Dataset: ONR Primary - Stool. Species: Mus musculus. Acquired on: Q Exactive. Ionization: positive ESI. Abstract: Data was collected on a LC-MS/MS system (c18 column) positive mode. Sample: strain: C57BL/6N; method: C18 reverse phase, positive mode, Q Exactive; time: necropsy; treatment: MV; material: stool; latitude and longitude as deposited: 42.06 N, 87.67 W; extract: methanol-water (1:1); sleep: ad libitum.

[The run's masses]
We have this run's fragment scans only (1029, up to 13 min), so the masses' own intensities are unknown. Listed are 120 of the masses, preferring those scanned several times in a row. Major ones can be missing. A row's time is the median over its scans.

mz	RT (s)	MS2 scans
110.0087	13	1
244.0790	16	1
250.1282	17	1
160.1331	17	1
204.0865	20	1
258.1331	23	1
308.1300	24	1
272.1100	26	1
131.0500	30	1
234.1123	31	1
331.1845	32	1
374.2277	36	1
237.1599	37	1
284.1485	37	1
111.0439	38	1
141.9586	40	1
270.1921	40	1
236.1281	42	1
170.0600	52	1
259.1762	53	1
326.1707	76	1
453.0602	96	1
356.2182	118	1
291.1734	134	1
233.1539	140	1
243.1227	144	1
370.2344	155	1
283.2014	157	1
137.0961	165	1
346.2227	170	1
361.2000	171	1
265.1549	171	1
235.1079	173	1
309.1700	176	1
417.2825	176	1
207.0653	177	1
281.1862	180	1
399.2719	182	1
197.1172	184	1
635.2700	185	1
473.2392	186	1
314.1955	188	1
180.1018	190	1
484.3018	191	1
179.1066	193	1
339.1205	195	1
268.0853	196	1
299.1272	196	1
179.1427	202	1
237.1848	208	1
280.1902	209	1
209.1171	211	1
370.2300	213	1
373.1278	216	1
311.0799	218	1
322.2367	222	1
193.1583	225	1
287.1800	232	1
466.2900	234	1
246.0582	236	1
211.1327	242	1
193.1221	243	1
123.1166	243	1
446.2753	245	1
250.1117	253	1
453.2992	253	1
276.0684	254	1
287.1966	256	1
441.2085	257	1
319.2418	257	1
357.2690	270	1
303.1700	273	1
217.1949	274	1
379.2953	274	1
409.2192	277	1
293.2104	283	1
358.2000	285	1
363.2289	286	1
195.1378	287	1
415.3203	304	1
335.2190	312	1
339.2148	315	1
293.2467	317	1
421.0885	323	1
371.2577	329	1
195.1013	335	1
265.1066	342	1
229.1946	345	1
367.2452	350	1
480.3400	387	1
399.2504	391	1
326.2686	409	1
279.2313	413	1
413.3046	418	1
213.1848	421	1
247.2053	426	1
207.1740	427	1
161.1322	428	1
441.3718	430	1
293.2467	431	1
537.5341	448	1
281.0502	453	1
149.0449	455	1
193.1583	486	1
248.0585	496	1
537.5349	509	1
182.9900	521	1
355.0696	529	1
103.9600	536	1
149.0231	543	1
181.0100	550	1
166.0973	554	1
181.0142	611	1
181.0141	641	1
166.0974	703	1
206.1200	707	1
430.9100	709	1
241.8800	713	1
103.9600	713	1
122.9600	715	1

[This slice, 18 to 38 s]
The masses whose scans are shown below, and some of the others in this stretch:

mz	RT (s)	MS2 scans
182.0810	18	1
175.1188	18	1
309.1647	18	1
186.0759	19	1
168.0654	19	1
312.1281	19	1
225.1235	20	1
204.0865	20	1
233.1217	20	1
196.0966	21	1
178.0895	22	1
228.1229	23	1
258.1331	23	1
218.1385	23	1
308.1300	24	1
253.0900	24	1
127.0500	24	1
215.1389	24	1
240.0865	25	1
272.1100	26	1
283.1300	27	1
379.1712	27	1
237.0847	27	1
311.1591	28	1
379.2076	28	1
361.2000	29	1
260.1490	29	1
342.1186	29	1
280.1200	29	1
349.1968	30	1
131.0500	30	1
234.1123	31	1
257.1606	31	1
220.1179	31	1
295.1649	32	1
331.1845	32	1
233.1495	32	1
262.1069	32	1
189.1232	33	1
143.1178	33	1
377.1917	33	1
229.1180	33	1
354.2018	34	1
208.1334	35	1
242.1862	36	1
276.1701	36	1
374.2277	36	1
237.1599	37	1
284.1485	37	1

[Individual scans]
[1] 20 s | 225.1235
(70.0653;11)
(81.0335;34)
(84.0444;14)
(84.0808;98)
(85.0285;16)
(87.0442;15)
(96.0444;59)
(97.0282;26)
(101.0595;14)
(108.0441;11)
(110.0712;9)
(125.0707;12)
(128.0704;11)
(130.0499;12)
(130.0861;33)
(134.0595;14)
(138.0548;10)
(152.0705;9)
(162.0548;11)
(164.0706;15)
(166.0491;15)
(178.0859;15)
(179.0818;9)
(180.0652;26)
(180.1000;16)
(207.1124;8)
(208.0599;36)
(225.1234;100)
Likely formula C11H16N2O3 ([M+H]+, ion C11H17N2O3+).
Structure candidates for C11H16N2O3 [M+H]+, most likely first:
- 0.17 NC(CCCCN=Cc1ccco1)C(=O)O (in silico)
- 0.83 none of these
Peak formulas, by exact mass:
- 225.1234 C11H17N2O3+ (precursor)
- 207.1124 C11H15N2O2+ (loss of H2O)
- 180.0652 C9H10NO3+ (loss of C2H7N)
- 179.0818 C9H11N2O2+ (loss of C2H6O)
- 178.0859 C10H12NO2+ (loss of CH5NO)
- 166.0491 C8H8NO3+ (loss of C3H9N)
- 164.0706 C9H10NO2+ (loss of C2H7NO)
- 162.0548 C9H8NO2+
- 152.0705 C8H10NO2+ (loss of C3H7NO)
- 138.0548 C7H8NO2+ (loss of C4H9NO)
- 134.0595 C8H8NO+ (loss of C3H9NO2)
- 130.0861 C6H12NO2+ (loss of C5H5NO)
- 130.0499 C5H8NO3+ (loss of C6H9N)
- 128.0704 C6H10NO2+ (loss of C5H7NO)
- 125.0707 C6H9N2O+
- 108.0441 C6H6NO+
- 101.0595 C5H9O2+
- 97.0282 C5H5O2+
- 96.0444 C5H6NO+
- 87.0442 C4H7O2+
- 85.0285 C4H5O2+
- 84.0808 C5H10N+
- 84.0444 C4H6NO+
- 81.0335 C5H5O+
- 70.0653 C4H8N+

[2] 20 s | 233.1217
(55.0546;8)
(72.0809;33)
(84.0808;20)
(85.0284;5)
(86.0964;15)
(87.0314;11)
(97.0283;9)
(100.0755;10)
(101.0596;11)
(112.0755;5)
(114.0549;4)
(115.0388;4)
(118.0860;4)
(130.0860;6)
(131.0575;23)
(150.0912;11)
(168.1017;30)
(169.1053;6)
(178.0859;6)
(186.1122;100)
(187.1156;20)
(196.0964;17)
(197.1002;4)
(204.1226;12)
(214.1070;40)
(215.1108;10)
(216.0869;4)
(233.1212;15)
The ion is C10H18NO5+. What was isolated is the M+1 isotope of that ion.

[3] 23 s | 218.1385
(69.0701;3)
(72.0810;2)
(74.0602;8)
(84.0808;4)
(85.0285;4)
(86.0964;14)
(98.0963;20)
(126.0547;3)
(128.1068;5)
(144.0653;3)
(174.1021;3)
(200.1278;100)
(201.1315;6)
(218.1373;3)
The ion is C10H20NO4+.
Peak formulas, by exact mass:
- 218.1373 C10H20NO4+ (precursor)
- 200.1278 C10H18NO3+ (loss of H2O)
- 128.1068 C7H14NO+ (loss of C3H6O3)
- 98.0963 C6H12N+
- 86.0964 C5H12N+
- 85.0285 C4H5O2+
- 74.0602 C3H8NO+

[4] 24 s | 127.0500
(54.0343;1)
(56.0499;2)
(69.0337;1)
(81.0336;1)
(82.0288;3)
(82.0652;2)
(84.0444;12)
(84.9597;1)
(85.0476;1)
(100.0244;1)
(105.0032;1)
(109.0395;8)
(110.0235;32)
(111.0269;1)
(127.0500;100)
Neutral formula C5H6N2O2 ([M+H]+); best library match Thymine, SMILES Cc1cnc(O)nc1O.
Peak formulas, by exact mass:
- 127.0500 C5H7N2O2+ (precursor)
- 110.0235 C5H4NO2+ (loss of NH3)
- 109.0395 C5H5N2O+ (loss of H2O)
- 84.0444 C4H6NO+ (loss of HNCO)
- 82.0288 C4H4NO+ (loss of CH3NO)
- 56.0499 C3H6N+ (loss of C2HNO2)
- 54.0343 C3H4N+ (loss of C2H3NO2)

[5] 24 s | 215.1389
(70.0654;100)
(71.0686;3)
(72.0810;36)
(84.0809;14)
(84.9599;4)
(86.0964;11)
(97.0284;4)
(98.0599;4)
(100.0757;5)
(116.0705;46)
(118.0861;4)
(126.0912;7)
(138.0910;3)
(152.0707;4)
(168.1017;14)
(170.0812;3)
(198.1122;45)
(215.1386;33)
Likely formula C10H18N2O3 ([M+H]+, ion C10H19N2O3+).
Structure candidates for C10H18N2O3 [M+H]+, most likely first:
- 0.19 1-(5-aminopentanoyl)pyrrolidine-2-carboxylic acid, NCCCCC(=O)N1CCCC1C(=O)O (in silico)
- 0.81 none of these
Peak formulas, by exact mass:
- 215.1386 C10H19N2O3+ (precursor)
- 198.1122 C10H16NO3+ (loss of NH3)
- 168.1017 C9H14NO2+ (loss of CH5NO)
- 126.0912 C7H12NO+ (loss of C3H7NO2)
- 116.0705 C5H10NO2+ (loss of C5H9NO)
- 100.0757 C5H10NO+
- 86.0964 C5H12N+
- 84.0809 C5H10N+
- 72.0810 C4H10N+
- 70.0654 C4H8N+

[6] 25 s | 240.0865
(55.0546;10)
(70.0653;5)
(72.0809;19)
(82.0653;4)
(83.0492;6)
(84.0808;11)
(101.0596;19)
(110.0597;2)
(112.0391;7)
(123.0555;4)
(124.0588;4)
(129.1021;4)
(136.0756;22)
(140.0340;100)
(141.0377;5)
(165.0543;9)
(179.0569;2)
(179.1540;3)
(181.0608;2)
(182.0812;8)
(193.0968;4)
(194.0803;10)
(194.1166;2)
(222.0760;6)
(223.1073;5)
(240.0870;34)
Likely formula C11H13NO5 ([M+H]+, ion C11H14NO5+). Class: Pyridines and derivatives.
Peak formulas, by exact mass:
- 240.0870 C11H14NO5+ (precursor)
- 222.0760 C11H12NO4+ (loss of H2O)
- 194.0803 C10H12NO3+ (loss of CH2O2)
- 182.0812 C9H12NO3+ (loss of C2H2O2)
- 165.0543 C9H9O3+ (loss of C2H5NO2)
- 140.0340 C6H6NO3+
- 136.0756 C8H10NO+
- 112.0391 C5H6NO2+
- 101.0596 C5H9O2+
- 84.0808 C5H10N+
- 83.0492 C5H7O+
- 82.0653 C5H8N+
- 72.0809 C4H10N+
- 70.0653 C4H8N+
- 55.0546 C4H7+

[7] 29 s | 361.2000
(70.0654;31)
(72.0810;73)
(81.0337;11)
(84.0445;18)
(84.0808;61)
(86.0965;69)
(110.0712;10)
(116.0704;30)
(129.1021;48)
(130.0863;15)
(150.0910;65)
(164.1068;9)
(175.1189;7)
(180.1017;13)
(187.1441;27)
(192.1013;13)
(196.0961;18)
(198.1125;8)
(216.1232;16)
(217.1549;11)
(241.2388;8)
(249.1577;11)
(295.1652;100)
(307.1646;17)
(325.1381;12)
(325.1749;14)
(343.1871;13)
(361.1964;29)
By mass alone: 164.1068 C10H14NO+, 150.0910 C9H12NO+, 130.0863 C6H12NO2+, 129.1021 C6H13N2O+, 116.0704 C5H10NO2+, 110.0712 C5H8N3+, 86.0965 C5H12N+, 84.0808 C5H10N+, 84.0445 C4H6NO+, 81.0337 C5H5O+, 72.0810 C4H10N+, 70.0654 C4H8N+.

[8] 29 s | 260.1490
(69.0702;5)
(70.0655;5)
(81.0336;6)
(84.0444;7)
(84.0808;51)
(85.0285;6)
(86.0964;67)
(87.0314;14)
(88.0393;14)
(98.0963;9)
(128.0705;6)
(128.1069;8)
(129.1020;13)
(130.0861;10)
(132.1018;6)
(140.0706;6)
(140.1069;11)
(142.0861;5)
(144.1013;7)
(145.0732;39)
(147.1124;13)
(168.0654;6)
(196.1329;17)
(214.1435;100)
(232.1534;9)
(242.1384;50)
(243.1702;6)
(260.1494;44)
The ion is C12H22NO5+.
Peak formulas, by exact mass:
- 260.1494 C12H22NO5+ (precursor)
- 242.1384 C12H20NO4+ (loss of H2O)
- 232.1534 C11H22NO4+ (loss of CO)
- 214.1435 C11H20NO3+ (loss of CH2O2)
- 196.1329 C11H18NO2+ (loss of CH2O2 + H2O)
- 144.1013 C7H14NO2+
- 142.0861 C7H12NO2+
- 140.1069 C8H14NO+
- 140.0706 C7H10NO2+
- 132.1018 C6H14NO2+
- 130.0861 C6H12NO2+
- 128.1069 C7H14NO+
- 128.0705 C6H10NO2+
- 98.0963 C6H12N+
- 88.0393 C3H6NO2+
- 86.0964 C5H12N+
- 85.0285 C4H5O2+
- 84.0808 C5H10N+
- 84.0444 C4H6NO+
- 81.0336 C5H5O+
- 70.0655 C4H8N+
- 69.0702 C5H9+

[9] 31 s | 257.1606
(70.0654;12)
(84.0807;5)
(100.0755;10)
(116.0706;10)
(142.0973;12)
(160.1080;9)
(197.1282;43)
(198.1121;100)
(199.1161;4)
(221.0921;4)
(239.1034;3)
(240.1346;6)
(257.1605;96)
Likely formula C11H20N4O3 ([M+H]+, ion C11H21N4O3+). Class: Carboxylic acids and derivatives.
Structure candidates for C11H20N4O3 [M+H]+, most likely first:
- 0.20 N=C(N)NCCCCC(=O)N1CCCC1C(=O)O (in silico)
- 0.80 none of these
Peak formulas, by exact mass:
- 257.1605 C11H21N4O3+ (precursor)
- 240.1346 C11H18N3O3+ (loss of NH3)
- 198.1121 C10H16NO3+ (loss of CH5N3)
- 197.1282 C10H17N2O2+ (loss of CH4N2O)
- 160.1080 C6H14N3O2+ (loss of C5H7NO)
- 142.0973 C6H12N3O+
- 116.0706 C5H10NO2+
- 100.0755 C5H10NO+
- 84.0807 C5H10N+
- 70.0654 C4H8N+

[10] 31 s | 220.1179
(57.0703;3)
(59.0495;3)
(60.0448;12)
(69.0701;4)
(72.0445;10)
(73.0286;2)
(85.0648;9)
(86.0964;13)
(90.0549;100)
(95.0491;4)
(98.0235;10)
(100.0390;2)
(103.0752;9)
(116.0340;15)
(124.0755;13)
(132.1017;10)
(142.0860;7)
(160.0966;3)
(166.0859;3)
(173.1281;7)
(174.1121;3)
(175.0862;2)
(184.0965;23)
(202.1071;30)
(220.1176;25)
[M+H]+ of pantothenic acid (C9H17NO5); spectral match. CC(C)(CO)C(O)C(=O)NCCC(=O)O.
Peak formulas, by exact mass:
- 220.1176 C9H18NO5+ (precursor)
- 202.1071 C9H16NO4+ (loss of H2O)
- 184.0965 C9H14NO3+ (loss of 2 H2O)
- 174.1121 C8H16NO3+ (loss of CH2O2)
- 166.0859 C9H12NO2+ (loss of 3 H2O)
- 160.0966 C7H14NO3+ (*CNC(=O)C(O)C(C)(C)CO)
- 142.0860 C7H12NO2+ (loss of C2H6O3)
- 124.0755 C7H10NO+
- 116.0340 C4H6NO3+ (*C(=O)NCCC(=O)O)
- 103.0752 C5H11O2+ (*C(O)C(C)(C)CO)
- 100.0390 C4H6NO2+
- 98.0235 C4H4NO2+
- 95.0491 C6H7O+
- 90.0549 C3H8NO2+
- 86.0964 C5H12N+
- 85.0648 C5H9O+
- 73.0286 C3H5O2+
- 72.0445 C3H6NO+
- 69.0701 C5H9+
- 59.0495 C3H7O+
- 57.0703 C4H9+

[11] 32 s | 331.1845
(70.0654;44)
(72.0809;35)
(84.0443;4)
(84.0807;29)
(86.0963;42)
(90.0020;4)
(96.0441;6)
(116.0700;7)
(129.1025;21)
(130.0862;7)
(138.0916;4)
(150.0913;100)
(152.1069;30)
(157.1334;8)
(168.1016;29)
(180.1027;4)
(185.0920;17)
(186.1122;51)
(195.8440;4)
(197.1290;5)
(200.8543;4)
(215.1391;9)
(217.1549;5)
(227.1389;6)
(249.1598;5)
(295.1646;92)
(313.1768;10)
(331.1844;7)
Ion formula probably C15H27N2O6+.
Peak formulas, by exact mass:
- 331.1844 C15H27N2O6+ (precursor)
- 313.1768 C15H25N2O5+ (loss of H2O)
- 295.1646 C15H23N2O4+ (loss of 2 H2O)
- 249.1598 C14H21N2O2+
- 227.1389 C11H19N2O3+
- 217.1549 C10H21N2O3+
- 215.1391 C10H19N2O3+
- 197.1290 C10H17N2O2+
- 186.1122 C9H16NO3+
- 185.0920 C8H13N2O3+
- 180.1027 C10H14NO2+
- 168.1016 C9H14NO2+
- 157.1334 C8H17N2O+
- 152.1069 C9H14NO+
- 150.0913 C9H12NO+
- 138.0916 C8H12NO+
- 130.0862 C6H12NO2+
- 129.1025 C6H13N2O+
- 116.0700 C5H10NO2+
- 96.0441 C5H6NO+
- 86.0963 C5H12N+
- 84.0807 C5H10N+
- 84.0443 C4H6NO+
- 72.0809 C4H10N+
- 70.0654 C4H8N+

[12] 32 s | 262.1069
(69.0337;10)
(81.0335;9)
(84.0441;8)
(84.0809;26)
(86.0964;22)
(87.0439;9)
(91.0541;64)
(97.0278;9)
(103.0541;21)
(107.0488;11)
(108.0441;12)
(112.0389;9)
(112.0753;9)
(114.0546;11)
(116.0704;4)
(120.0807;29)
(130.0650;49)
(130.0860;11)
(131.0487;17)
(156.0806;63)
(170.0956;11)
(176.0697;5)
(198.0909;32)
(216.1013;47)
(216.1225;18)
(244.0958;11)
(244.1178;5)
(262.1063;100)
The ion is C14H16NO4+.
Peak formulas, by exact mass:
- 262.1063 C14H16NO4+ (precursor)
- 244.0958 C14H14NO3+ (loss of H2O)
- 216.1013 C13H14NO2+ (loss of CH2O2)
- 198.0909 C13H12NO+ (loss of CH2O2 + H2O)
- 176.0697 C10H10NO2+ (loss of C4H6O2)
- 170.0956 C12H12N+ (loss of C2H4O4)
- 156.0806 C11H10N+
- 131.0487 C9H7O+
- 130.0860 C6H12NO2+
- 130.0650 C9H8N+
- 120.0807 C8H10N+
- 116.0704 C5H10NO2+
- 114.0546 C5H8NO2+
- 112.0753 C6H10NO+
- 112.0389 C5H6NO2+
- 108.0441 C6H6NO+
- 107.0488 C7H7O+
- 103.0541 C8H7+
- 97.0278 C5H5O2+
- 91.0541 C7H7+
- 87.0439 C4H7O2+
- 84.0809 C5H10N+
- 84.0441 C4H6NO+
- 81.0335 C5H5O+
- 69.0337 C4H5O+

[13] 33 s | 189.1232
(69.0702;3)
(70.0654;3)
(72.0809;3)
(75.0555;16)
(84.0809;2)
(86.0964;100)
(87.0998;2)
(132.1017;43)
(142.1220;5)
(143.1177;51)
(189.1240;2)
Likely formula C8H16N2O3 ([M+H]+, ion C8H17N2O3+).
Structure candidates for C8H16N2O3 [M+H]+, most likely first:
- 0.15 Gly-Ile, CCC(C)C(NC(=O)CN)C(=O)O
- 0.12 Gly-Leu, CC(C)CC(NC(=O)CN)C(=O)O
- 0.73 none of these
Peak formulas, by exact mass:
- 189.1240 C8H17N2O3+ (precursor)
- 143.1177 C7H15N2O+ (loss of CH2O2)
- 132.1017 C6H14NO2+ (loss of C2H3NO)
- 86.0964 C5H12N+
- 75.0555 C2H7N2O+

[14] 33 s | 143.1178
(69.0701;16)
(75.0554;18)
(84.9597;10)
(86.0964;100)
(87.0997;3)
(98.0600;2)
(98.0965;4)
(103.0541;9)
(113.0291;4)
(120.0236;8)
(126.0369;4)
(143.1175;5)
Likely formula C7H14N2O ([M+H]+, ion C7H15N2O+). Class: Carboxylic acids and derivatives.
Peak formulas, by exact mass:
- 143.1175 C7H15N2O+ (precursor)
- 98.0965 C6H12N+ (loss of CH3NO)
- 86.0964 C5H12N+ (loss of C2H3NO)
- 75.0554 C2H7N2O+ (loss of C5H8)
- 69.0701 C5H9+ (loss of C2H6N2O)

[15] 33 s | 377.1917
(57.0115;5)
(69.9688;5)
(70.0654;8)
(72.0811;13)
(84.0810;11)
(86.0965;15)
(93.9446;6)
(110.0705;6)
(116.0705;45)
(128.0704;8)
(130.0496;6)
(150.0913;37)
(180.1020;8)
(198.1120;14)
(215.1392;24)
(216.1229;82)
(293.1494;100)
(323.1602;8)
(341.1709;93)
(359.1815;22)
Likely formula C16H28N2O8 ([M+H]+, ion C16H29N2O8+).
Structure candidates for C16H28N2O8 [M+H]+, most likely first:
- 0.09 CC(C)C(NCC(=O)C(O)C(O)C(O)CO)C(=O)N1CCCC1C(=O)O (in silico)
- 0.05 CC(C)C(NCC1(O)OC(CO)C(O)C1O)C(=O)N1CCCC1C(=O)O (in silico)
- 0.86 none of these
Peak formulas, by exact mass:
- 359.1815 C16H27N2O7+ (loss of H2O)
- 341.1709 C16H25N2O6+ (loss of 2 H2O)
- 323.1602 C16H23N2O5+ (loss of 3 H2O)
- 293.1494 C15H21N2O4+
- 216.1229 C10H18NO4+
- 215.1392 C10H19N2O3+
- 198.1120 C10H16NO3+
- 180.1020 C10H14NO2+
- 150.0913 C9H12NO+
- 130.0496 C5H8NO3+
- 128.0704 C6H10NO2+
- 116.0705 C5H10NO2+
- 86.0965 C5H12N+
- 84.0810 C5H10N+
- 72.0811 C4H10N+
- 70.0654 C4H8N+

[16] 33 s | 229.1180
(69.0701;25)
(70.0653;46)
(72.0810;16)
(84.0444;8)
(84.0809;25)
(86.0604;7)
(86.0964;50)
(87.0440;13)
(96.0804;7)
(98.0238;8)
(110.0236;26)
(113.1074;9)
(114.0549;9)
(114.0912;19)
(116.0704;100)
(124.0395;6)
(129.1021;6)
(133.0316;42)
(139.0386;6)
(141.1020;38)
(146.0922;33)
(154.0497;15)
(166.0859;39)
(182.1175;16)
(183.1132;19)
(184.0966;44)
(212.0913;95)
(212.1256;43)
Likely formula C10H16N2O4 ([M+H]+, ion C10H17N2O4+).
Structure candidates for C10H16N2O4 [M+H]+, most likely first:
- 0.33 CC(CC(N)=O)C(=O)N1CCCC1C(=O)O
- 0.03 NC(=O)CCCC(=O)N1CCCC1C(=O)O (in silico)
- 0.64 none of these
Peak formulas, by exact mass:
- 212.0913 C10H14NO4+ (loss of NH3)
- 184.0966 C9H14NO3+ (loss of CH3NO)
- 183.1132 C9H15N2O2+ (loss of CH2O2)
- 166.0859 C9H12NO2+ (loss of CH5NO2)
- 154.0497 C7H8NO3+ (loss of C3H9NO)
- 141.1020 C7H13N2O+ (loss of C3H4O3)
- 139.0386 C7H7O3+ (loss of C3H10N2O)
- 129.1021 C6H13N2O+
- 124.0395 C6H6NO2+
- 116.0704 C5H10NO2+
- 114.0912 C6H12NO+
- 114.0549 C5H8NO2+
- 113.1074 C6H13N2+
- 110.0236 C5H4NO2+
- 98.0238 C4H4NO2+
- 96.0804 C6H10N+
- 87.0440 C4H7O2+
- 86.0964 C5H12N+
- 86.0604 C4H8NO+
- 84.0809 C5H10N+
- 84.0444 C4H6NO+
- 72.0810 C4H10N+
- 70.0653 C4H8N+
- 69.0701 C5H9+

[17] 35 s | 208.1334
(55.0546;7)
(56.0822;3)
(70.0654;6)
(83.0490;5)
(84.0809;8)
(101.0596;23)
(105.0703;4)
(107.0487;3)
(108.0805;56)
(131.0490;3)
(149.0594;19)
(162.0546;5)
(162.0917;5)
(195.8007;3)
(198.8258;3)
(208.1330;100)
The ion is C12H18NO2+.
Peak formulas, by exact mass:
- 208.1330 C12H18NO2+ (precursor)
- 162.0917 C10H12NO+ (loss of C2H6O)
- 149.0594 C9H9O2+ (loss of C3H9N)
- 131.0490 C9H7O+
- 108.0805 C7H10N+
- 107.0487 C7H7O+
- 105.0703 C8H9+
- 101.0596 C5H9O2+
- 84.0809 C5H10N+
- 83.0490 C5H7O+
- 70.0654 C4H8N+
- 55.0546 C4H7+

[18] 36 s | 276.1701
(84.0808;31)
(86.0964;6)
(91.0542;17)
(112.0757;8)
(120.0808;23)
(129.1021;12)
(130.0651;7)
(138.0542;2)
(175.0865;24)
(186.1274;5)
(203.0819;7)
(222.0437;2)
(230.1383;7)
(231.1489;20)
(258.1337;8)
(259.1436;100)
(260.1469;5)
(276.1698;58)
The ion is C15H22N3O2+. Class: Carboxylic acids and derivatives.
Structure candidates for C15H21N3O2 [M+H]+, most likely first:
- 0.41 3-(4-aminobutyl)-6-benzylpiperazine-2,5-dione, NCCCCC1NC(=O)C(Cc2ccccc2)NC1=O
- 0.59 none of these
Peak formulas, by exact mass:
- 276.1698 C15H22N3O2+ (precursor)
- 259.1436 C15H19N2O2+ (loss of NH3)
- 231.1489 C14H19N2O+ (loss of CH3NO)
- 203.0819 C11H11N2O2+ (loss of C4H11N)
- 186.1274 C13H16N+ (loss of C2H6N2O2)
- 175.0865 C10H11N2O+
- 130.0651 C9H8N+
- 129.1021 C6H13N2O+
- 120.0808 C8H10N+
- 112.0757 C6H10NO+
- 91.0542 C7H7+
- 86.0964 C5H12N+
- 84.0808 C5H10N+

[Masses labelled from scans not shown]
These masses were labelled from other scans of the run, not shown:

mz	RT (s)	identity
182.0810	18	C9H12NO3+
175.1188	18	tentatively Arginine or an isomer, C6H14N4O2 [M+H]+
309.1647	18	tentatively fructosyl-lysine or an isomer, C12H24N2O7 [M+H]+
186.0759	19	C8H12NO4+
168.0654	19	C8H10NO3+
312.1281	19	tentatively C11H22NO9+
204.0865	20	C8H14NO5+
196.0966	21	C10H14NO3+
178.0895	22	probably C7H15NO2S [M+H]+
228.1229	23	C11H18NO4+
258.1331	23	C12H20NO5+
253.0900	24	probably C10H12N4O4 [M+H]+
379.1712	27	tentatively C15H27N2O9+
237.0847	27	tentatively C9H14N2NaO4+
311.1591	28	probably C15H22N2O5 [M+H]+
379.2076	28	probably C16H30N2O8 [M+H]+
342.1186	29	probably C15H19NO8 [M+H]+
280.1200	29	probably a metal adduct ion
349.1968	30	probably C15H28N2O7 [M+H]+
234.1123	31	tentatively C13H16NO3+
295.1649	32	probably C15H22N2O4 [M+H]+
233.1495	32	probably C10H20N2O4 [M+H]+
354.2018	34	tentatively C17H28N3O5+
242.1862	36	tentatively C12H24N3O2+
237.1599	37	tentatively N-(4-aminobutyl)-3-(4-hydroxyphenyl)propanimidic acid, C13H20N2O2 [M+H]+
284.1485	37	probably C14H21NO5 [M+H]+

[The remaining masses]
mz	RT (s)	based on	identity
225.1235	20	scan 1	probably C11H16N2O3 [M+H]+
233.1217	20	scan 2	perhaps an isotope peak of C10H18NO5+
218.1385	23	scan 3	C10H20NO4+
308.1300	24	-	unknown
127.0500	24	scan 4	putatively Thymine, C5H6N2O2 [M+H]+
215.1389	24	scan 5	probably C10H18N2O3 [M+H]+
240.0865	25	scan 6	probably C11H13NO5 [M+H]+
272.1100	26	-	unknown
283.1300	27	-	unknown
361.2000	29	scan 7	unknown
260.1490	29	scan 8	C12H22NO5+
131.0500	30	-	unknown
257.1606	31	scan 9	probably C11H20N4O3 [M+H]+
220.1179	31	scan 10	putatively pantothenic acid, C9H17NO5 [M+H]+
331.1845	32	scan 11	tentatively C15H27N2O6+
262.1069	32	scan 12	C14H16NO4+
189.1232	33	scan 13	probably C8H16N2O3 [M+H]+
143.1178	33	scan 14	probably C7H14N2O [M+H]+
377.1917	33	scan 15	probably C16H28N2O8 [M+H]+
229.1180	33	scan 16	probably C10H16N2O4 [M+H]+
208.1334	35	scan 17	C12H18NO2+
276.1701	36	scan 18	C15H22N3O2+
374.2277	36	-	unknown